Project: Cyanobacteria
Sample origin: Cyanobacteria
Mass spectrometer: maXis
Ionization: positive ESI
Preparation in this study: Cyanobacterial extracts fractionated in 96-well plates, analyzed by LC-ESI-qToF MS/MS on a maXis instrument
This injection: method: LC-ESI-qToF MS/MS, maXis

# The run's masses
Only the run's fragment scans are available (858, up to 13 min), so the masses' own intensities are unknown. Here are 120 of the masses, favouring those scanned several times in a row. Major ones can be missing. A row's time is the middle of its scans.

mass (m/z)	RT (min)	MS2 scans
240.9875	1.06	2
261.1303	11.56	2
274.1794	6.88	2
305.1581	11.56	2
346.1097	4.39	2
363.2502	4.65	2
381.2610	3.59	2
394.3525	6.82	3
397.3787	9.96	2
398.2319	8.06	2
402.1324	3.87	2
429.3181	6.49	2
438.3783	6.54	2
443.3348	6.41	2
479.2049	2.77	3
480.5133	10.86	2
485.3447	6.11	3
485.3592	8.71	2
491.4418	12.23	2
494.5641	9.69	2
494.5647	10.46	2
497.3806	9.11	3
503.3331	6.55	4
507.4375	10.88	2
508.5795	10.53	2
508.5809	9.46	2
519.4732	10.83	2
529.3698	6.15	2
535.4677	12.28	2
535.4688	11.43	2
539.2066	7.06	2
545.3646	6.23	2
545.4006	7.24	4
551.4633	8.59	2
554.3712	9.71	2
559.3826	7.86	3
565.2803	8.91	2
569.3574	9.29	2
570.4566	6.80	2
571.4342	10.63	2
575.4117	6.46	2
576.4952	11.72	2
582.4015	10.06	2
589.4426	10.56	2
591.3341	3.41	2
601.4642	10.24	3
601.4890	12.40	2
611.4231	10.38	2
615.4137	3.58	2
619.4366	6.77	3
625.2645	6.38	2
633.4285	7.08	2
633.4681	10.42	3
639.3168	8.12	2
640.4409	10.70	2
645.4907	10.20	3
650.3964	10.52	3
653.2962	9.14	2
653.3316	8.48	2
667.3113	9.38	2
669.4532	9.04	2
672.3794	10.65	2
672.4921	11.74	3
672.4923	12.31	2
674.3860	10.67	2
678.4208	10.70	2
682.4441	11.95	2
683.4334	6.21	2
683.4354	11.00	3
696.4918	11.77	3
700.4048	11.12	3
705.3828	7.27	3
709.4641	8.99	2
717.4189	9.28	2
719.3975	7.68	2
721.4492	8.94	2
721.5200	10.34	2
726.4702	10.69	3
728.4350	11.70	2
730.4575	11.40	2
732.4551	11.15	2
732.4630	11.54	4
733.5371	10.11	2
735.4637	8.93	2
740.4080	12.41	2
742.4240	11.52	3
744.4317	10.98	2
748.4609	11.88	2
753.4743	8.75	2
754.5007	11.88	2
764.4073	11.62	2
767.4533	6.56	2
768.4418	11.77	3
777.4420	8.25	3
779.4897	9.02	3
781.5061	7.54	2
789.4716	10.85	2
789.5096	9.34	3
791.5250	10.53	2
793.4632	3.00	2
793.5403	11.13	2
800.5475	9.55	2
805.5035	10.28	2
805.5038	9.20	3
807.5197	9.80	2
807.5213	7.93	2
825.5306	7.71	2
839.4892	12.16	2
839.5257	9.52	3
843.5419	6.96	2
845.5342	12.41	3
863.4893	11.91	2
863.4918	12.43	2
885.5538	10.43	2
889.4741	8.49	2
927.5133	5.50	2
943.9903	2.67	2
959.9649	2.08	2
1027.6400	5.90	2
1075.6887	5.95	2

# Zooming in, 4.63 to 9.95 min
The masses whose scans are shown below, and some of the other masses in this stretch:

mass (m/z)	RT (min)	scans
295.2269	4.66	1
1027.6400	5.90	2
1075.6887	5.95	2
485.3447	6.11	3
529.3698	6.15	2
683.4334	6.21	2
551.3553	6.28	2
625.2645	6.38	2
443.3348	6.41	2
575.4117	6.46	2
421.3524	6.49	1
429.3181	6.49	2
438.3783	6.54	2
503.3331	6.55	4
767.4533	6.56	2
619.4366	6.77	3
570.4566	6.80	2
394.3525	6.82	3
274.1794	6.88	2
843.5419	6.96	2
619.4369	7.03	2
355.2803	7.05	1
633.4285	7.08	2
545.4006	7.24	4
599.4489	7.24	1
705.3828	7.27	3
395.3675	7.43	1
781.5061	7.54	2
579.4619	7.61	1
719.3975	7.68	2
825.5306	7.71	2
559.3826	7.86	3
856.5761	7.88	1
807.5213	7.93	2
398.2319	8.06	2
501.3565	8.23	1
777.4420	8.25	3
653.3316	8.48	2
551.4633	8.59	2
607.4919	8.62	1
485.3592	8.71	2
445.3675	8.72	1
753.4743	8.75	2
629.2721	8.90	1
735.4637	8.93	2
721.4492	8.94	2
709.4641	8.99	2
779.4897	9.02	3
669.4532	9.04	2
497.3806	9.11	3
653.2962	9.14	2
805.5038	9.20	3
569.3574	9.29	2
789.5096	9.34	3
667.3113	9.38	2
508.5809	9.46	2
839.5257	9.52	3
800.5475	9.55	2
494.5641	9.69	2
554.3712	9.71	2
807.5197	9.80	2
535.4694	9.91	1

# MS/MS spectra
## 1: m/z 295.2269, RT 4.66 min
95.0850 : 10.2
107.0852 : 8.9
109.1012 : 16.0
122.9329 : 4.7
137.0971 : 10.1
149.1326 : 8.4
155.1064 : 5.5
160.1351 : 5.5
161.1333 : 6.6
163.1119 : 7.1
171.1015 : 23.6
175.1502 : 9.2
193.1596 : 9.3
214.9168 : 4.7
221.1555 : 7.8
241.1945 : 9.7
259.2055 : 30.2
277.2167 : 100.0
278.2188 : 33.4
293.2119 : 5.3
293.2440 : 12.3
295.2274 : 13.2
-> Ion C18H31O3+, likely [M+H]+ of C18H30O3; structure open. (p = 0.83).
Annotated peaks: 295.2274 = C18H31O3+ precursor; 277.2167 = C18H29O2+ (loss of H2O); 259.2055 = C18H27O+ (loss of 2 H2O); 241.1945 = C18H25+ (loss of 3 H2O); 221.1555 = C14H21O2+ (loss of C4H10O); 193.1596 = C13H21O+; 171.1015 = C9H15O3+; 163.1119 = C11H15O+; 161.1333 = C12H17+; 155.1064 = C9H15O2+; 149.1326 = C11H17+; 137.0971 = C9H13O+; 109.1012 = C8H13+; 107.0852 = C8H11+; 95.0850 = C7H11+

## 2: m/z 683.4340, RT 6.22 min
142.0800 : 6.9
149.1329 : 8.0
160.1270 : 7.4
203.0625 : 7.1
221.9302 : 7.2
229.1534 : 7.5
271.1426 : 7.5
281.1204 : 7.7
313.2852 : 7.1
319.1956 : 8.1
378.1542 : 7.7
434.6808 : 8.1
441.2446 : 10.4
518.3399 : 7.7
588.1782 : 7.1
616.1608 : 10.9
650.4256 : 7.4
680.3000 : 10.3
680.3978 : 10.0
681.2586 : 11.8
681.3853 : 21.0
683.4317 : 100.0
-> Ion formula probably C35H64NaO11+. This ion alone may not settle the call.

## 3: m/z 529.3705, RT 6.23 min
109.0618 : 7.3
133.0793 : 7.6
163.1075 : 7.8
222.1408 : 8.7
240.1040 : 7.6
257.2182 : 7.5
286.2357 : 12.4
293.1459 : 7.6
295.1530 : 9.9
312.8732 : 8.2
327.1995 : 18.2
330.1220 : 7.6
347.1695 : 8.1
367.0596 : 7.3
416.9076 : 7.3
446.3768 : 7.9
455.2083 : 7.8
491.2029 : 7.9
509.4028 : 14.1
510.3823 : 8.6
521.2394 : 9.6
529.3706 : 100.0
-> Ion formula probably C29H53O8+. A better scan would help confirm this.

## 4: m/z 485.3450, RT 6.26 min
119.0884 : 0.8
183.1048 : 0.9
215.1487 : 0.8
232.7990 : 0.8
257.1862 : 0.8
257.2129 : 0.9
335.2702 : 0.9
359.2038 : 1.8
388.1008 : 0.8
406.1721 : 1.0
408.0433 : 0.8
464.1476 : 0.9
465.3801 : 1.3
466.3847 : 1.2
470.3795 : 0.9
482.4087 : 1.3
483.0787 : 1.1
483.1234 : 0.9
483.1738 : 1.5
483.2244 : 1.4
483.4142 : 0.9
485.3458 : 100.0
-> Ion formula probably C27H49O7+. A better scan would help confirm this.

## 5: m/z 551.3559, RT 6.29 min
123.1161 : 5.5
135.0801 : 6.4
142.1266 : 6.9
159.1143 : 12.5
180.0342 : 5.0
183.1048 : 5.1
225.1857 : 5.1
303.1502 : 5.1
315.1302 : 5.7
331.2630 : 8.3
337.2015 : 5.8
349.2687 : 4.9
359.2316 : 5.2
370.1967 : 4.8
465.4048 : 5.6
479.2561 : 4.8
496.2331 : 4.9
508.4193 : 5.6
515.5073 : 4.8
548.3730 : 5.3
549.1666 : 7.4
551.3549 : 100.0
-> Ion formula probably C29H52NaO8+. This ion alone may not settle the call.

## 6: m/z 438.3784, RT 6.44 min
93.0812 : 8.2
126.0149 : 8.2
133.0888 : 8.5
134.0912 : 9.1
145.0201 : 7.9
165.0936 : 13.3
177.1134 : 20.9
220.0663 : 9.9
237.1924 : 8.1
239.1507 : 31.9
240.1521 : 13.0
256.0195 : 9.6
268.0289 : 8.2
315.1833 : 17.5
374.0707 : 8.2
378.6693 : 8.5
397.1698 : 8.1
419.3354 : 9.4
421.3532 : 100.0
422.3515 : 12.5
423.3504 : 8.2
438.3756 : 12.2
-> Ion C23H52NO6+, likely [M+NH4]+ of C23H48O6; structure open. A better scan would help confirm this. (p = 0.73).
Possible structures for C23H48O6 [M+NH4]+ (probability): 2-[2-[2-[2-(2-tridecoxyethoxy)ethoxy]ethoxy]ethoxy]ethanol, CCCCCCCCCCCCCOCCOCCOCCOCCOCCO (0.27); something else (0.73)
Annotated peaks: 438.3756 = C23H52NO6+ precursor; 422.3515 = C22H48NO6+ (loss of CH4); 421.3532 = C23H49O6+ (loss of NH3); 239.1507 = C10H23O6+

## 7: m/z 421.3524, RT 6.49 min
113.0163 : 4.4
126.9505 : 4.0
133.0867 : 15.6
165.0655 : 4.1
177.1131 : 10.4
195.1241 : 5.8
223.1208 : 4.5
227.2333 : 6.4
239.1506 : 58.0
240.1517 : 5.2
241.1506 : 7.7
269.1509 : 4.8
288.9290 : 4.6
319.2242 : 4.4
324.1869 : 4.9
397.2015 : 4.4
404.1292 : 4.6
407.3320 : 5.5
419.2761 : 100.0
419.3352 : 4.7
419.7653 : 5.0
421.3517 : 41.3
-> Comes out with scan 6, and together they fit one molecule, C23H48O6, as [M+NH4]+ there and [M+H]+ here. The ion is then C23H49O6+.

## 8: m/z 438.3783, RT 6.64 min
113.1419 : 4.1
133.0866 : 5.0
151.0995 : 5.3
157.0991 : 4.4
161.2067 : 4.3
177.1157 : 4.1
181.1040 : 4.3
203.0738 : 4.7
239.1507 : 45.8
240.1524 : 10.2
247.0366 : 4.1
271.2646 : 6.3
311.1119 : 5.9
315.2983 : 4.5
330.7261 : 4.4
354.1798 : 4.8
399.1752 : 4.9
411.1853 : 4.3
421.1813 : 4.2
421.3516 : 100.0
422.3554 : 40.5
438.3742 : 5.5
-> Ion C23H52NO6+, likely [M+NH4]+ of C23H48O6; structure open. A better scan would help confirm this. (p = 0.85).
Annotated peaks: 438.3742 = C23H52NO6+ precursor; 421.3516 = C23H49O6+ (loss of NH3); 239.1507 = C10H23O6+

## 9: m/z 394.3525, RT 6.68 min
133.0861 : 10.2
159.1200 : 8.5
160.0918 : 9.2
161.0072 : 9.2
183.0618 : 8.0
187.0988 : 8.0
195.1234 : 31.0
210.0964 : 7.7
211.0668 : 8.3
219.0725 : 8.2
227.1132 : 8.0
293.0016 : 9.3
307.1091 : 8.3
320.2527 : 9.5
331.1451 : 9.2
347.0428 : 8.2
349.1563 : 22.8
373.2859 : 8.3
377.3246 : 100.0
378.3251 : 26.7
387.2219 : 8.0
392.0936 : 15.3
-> Ion C21H48NO5+, likely [M+NH4]+ of C21H44O5; structure open. A better scan would help confirm this. (p = 0.72).
Annotated peaks: 377.3246 = C21H45O5+ (loss of NH3); 195.1234 = C8H19O5+

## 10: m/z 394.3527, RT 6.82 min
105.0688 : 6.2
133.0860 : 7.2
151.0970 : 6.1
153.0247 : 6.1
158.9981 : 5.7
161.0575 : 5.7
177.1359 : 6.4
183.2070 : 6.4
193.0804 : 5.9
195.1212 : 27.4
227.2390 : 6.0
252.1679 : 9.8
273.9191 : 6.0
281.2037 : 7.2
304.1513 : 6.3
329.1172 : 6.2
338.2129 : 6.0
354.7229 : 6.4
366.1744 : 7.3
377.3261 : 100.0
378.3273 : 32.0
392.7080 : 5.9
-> Ion C21H48NO5+, likely [M+NH4]+ of C21H44O5; structure open. A better scan would help confirm this. (p = 0.72).
Annotated peaks: 377.3261 = C21H45O5+ (loss of NH3); 195.1212 = C8H19O5+; 151.0970 = C6H15O4+; 105.0688 = C8H9+

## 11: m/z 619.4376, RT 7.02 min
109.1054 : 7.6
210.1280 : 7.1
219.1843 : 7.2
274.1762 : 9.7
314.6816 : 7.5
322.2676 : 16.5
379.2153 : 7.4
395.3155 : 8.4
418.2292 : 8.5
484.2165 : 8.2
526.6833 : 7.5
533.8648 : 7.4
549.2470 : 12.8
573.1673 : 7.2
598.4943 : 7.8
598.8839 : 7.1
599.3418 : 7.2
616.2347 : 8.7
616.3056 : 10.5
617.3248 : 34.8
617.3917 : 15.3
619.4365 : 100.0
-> Ion formula probably C31H64NaO10+. This ion alone may not settle the call.

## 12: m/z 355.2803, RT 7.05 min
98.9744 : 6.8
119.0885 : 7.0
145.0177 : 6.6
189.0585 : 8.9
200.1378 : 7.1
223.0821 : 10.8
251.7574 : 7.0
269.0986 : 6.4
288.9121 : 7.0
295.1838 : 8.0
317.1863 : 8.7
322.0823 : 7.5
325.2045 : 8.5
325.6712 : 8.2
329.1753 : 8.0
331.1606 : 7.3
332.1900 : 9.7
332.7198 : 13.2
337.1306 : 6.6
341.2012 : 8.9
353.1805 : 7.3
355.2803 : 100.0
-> Ion formula probably C19H40NaO4+. This ion alone may not settle the call.

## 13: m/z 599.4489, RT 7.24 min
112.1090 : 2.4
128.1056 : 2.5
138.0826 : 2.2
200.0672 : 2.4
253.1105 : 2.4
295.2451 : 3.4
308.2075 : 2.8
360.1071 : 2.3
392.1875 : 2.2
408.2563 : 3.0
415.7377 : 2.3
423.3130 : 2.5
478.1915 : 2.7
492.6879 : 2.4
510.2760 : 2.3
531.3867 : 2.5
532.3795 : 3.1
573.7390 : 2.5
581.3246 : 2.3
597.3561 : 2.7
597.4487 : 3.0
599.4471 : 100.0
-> Ion formula probably C32H64NaO8+. This ion alone may not settle the call.

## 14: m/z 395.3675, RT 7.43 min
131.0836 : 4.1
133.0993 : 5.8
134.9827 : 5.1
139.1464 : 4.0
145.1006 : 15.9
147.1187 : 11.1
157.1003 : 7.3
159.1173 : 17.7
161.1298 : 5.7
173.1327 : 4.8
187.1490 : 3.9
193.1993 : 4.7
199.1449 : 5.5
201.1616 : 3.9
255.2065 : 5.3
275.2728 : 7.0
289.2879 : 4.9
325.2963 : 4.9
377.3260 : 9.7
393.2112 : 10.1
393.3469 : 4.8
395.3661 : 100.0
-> Ion formula probably C29H47+.

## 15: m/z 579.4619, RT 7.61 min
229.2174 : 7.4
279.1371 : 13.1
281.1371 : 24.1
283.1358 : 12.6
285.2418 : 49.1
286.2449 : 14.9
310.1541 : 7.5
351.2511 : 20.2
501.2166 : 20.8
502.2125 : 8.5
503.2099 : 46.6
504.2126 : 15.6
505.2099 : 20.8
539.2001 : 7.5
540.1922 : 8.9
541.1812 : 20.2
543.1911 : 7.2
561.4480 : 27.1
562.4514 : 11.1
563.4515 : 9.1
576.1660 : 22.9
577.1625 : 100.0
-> Ion formula probably C35H63O6+. Some main peaks are unassigned, so the spectrum may be mixed.

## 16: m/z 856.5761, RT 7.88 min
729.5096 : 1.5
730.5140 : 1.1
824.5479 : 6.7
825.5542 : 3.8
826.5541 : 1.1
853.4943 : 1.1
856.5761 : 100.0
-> Ion formula probably C44H83NNaO13+. (p = 0.51).
Annotated peaks: 856.5761 = C44H83NNaO13+ precursor; 824.5479 = C43H79NNaO12+ (loss of CH4O)

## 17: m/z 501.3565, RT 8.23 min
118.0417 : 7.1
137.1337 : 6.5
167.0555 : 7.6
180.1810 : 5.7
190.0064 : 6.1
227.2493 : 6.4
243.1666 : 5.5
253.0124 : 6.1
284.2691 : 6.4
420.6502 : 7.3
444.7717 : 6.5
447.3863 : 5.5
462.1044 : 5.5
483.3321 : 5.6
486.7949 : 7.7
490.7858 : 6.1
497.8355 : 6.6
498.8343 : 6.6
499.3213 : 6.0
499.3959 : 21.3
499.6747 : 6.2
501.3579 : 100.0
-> Ion formula probably C26H49N2O7+. This ion alone may not settle the call.

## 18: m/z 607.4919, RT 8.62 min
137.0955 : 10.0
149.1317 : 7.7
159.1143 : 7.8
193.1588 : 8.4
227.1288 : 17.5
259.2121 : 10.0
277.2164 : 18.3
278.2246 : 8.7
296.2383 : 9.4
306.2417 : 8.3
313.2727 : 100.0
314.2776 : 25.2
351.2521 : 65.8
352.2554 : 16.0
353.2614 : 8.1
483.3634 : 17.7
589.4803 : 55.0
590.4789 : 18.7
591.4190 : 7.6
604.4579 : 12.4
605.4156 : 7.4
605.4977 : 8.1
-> Ion formula probably C37H67O6+.
Annotated peaks: 589.4803 = C37H65O5+ (loss of H2O); 483.3634 = C28H51O6+; 351.2521 = C21H35O4+; 313.2727 = C19H37O3+; 277.2164 = C18H29O2+; 227.1288 = C12H19O4+; 193.1588 = C13H21O+; 149.1317 = C11H17+; 137.0955 = C9H13O+

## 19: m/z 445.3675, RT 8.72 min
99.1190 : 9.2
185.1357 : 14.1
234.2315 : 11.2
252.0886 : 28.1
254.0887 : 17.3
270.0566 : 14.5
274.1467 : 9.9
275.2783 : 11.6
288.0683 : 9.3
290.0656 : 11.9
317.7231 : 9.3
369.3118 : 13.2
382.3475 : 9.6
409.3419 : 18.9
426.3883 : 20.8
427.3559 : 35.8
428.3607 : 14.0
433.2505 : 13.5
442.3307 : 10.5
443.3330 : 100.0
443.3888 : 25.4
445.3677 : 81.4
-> Ion formula probably C29H49O3+. Some main peaks are unassigned, so the spectrum may be mixed.

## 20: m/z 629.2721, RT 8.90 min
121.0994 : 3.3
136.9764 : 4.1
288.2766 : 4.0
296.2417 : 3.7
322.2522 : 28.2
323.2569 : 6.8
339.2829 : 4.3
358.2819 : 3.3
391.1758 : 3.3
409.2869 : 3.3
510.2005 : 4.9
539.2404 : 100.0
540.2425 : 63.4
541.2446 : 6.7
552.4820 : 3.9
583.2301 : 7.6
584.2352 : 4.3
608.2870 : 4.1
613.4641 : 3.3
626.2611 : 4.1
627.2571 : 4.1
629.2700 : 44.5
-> Ion formula probably C36H38N4NaO5+. (p = 0.77).
Annotated peaks: 629.2700 = C36H38N4NaO5+ precursor; 583.2301 = C34H32N4NaO4+ (loss of C2H6O); 540.2425 = C30H35N3NaO5+ (loss of C6H3N)

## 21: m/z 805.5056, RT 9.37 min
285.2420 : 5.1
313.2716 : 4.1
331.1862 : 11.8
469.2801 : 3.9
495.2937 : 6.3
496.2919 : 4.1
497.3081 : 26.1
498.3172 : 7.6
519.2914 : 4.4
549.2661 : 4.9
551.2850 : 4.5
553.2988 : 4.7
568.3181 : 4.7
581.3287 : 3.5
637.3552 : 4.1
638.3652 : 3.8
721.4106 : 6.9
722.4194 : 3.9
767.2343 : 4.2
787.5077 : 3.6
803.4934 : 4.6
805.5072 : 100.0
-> Ion formula probably C40H78KO13+. This ion alone may not settle the call. (p = 0.75).
Annotated peaks: 805.5072 = C40H78KO13+ precursor; 721.4106 = C34H66KO13+ (loss of C6H12); 637.3552 = C29H58KO12+; 581.3287 = C26H54KO11+; 553.2988 = C24H50KO11+; 551.2850 = C24H48KO11+; 549.2661 = C24H46KO11+; 519.2914 = C24H48KO9+; 331.1862 = C15H32KO5+; 313.2716 = C19H37O3+; 285.2420 = C17H33O3+

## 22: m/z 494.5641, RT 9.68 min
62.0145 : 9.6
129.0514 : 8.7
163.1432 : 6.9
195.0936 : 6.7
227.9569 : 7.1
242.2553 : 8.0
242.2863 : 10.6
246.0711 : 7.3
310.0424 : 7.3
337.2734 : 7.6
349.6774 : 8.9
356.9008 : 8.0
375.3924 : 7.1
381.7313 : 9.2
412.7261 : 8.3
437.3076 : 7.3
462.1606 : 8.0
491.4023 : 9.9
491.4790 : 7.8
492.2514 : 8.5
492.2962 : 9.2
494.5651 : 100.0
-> Ion formula probably C34H72N+. A better scan would help confirm this.

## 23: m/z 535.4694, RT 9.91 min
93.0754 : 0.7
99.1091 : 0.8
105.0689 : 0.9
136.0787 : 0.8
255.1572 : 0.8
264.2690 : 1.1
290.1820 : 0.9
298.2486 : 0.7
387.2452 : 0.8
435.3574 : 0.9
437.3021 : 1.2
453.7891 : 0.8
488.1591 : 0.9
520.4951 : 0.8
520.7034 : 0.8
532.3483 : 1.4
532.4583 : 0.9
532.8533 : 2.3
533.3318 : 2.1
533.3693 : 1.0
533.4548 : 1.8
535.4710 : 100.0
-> Ion formula C32H64NaO4+; adduct and structure open. This ion alone may not settle the call.

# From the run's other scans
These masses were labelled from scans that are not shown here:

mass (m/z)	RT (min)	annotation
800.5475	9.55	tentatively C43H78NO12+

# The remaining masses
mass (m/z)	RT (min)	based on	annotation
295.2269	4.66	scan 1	probably C18H30O3 [M+H]+
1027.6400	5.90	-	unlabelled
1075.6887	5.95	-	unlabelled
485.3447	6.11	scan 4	tentatively C27H49O7+
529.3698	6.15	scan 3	tentatively C29H53O8+
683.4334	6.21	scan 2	tentatively C35H64NaO11+
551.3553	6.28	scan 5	tentatively C29H52NaO8+
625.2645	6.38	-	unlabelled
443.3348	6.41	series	probably an ethoxylated polymer, one of a series 44.026 Da apart in neutral mass
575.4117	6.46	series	probably an ethoxylated polymer, one of a series 44.026 Da apart in neutral mass
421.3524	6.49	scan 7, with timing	probably [M+H]+ of the molecule that gives 438.3783 (C23H48O6)
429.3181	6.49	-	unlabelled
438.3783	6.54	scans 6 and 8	probably C23H48O6 [M+NH4]+
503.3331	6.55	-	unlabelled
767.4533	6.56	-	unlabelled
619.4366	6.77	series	probably an ethoxylated polymer, one of a series 44.026 Da apart in neutral mass
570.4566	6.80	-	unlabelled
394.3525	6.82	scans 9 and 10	probably C21H44O5 [M+NH4]+
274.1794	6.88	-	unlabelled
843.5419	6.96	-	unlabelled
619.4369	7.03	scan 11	tentatively C31H64NaO10+, in a PEG-type series, so probably a contaminant
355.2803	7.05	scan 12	tentatively C19H40NaO4+
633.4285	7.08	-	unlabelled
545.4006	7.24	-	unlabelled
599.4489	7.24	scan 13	tentatively C32H64NaO8+
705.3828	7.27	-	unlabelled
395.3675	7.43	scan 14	tentatively C29H47+
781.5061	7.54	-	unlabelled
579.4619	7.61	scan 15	tentatively C35H63O6+ (the spectrum may be mixed)
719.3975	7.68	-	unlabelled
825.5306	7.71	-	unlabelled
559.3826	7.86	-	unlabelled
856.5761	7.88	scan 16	tentatively C44H83NNaO13+
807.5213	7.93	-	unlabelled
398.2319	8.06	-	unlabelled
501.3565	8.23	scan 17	tentatively C26H49N2O7+
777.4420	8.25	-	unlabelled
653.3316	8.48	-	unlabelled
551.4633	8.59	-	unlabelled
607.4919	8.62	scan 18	tentatively C37H67O6+
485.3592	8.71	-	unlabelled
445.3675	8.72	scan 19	tentatively C29H49O3+ (the spectrum may be mixed)
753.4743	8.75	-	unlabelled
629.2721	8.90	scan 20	tentatively C36H38N4NaO5+
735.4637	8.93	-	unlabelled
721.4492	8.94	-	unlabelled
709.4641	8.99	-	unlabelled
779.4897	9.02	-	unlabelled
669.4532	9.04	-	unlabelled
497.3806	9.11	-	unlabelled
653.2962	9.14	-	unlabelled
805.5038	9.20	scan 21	tentatively C40H78KO13+
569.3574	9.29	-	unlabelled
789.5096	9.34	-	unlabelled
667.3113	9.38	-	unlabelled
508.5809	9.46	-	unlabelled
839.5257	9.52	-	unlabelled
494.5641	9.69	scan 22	tentatively C34H72N+
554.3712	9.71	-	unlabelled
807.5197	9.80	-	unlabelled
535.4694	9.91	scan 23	probably C32H64NaO4+

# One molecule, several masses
- At 6.54 min, 2 masses probably come from one molecule, C23H48O6: 438.3783 [M+NH4]+ and 421.3524 [M+H]+.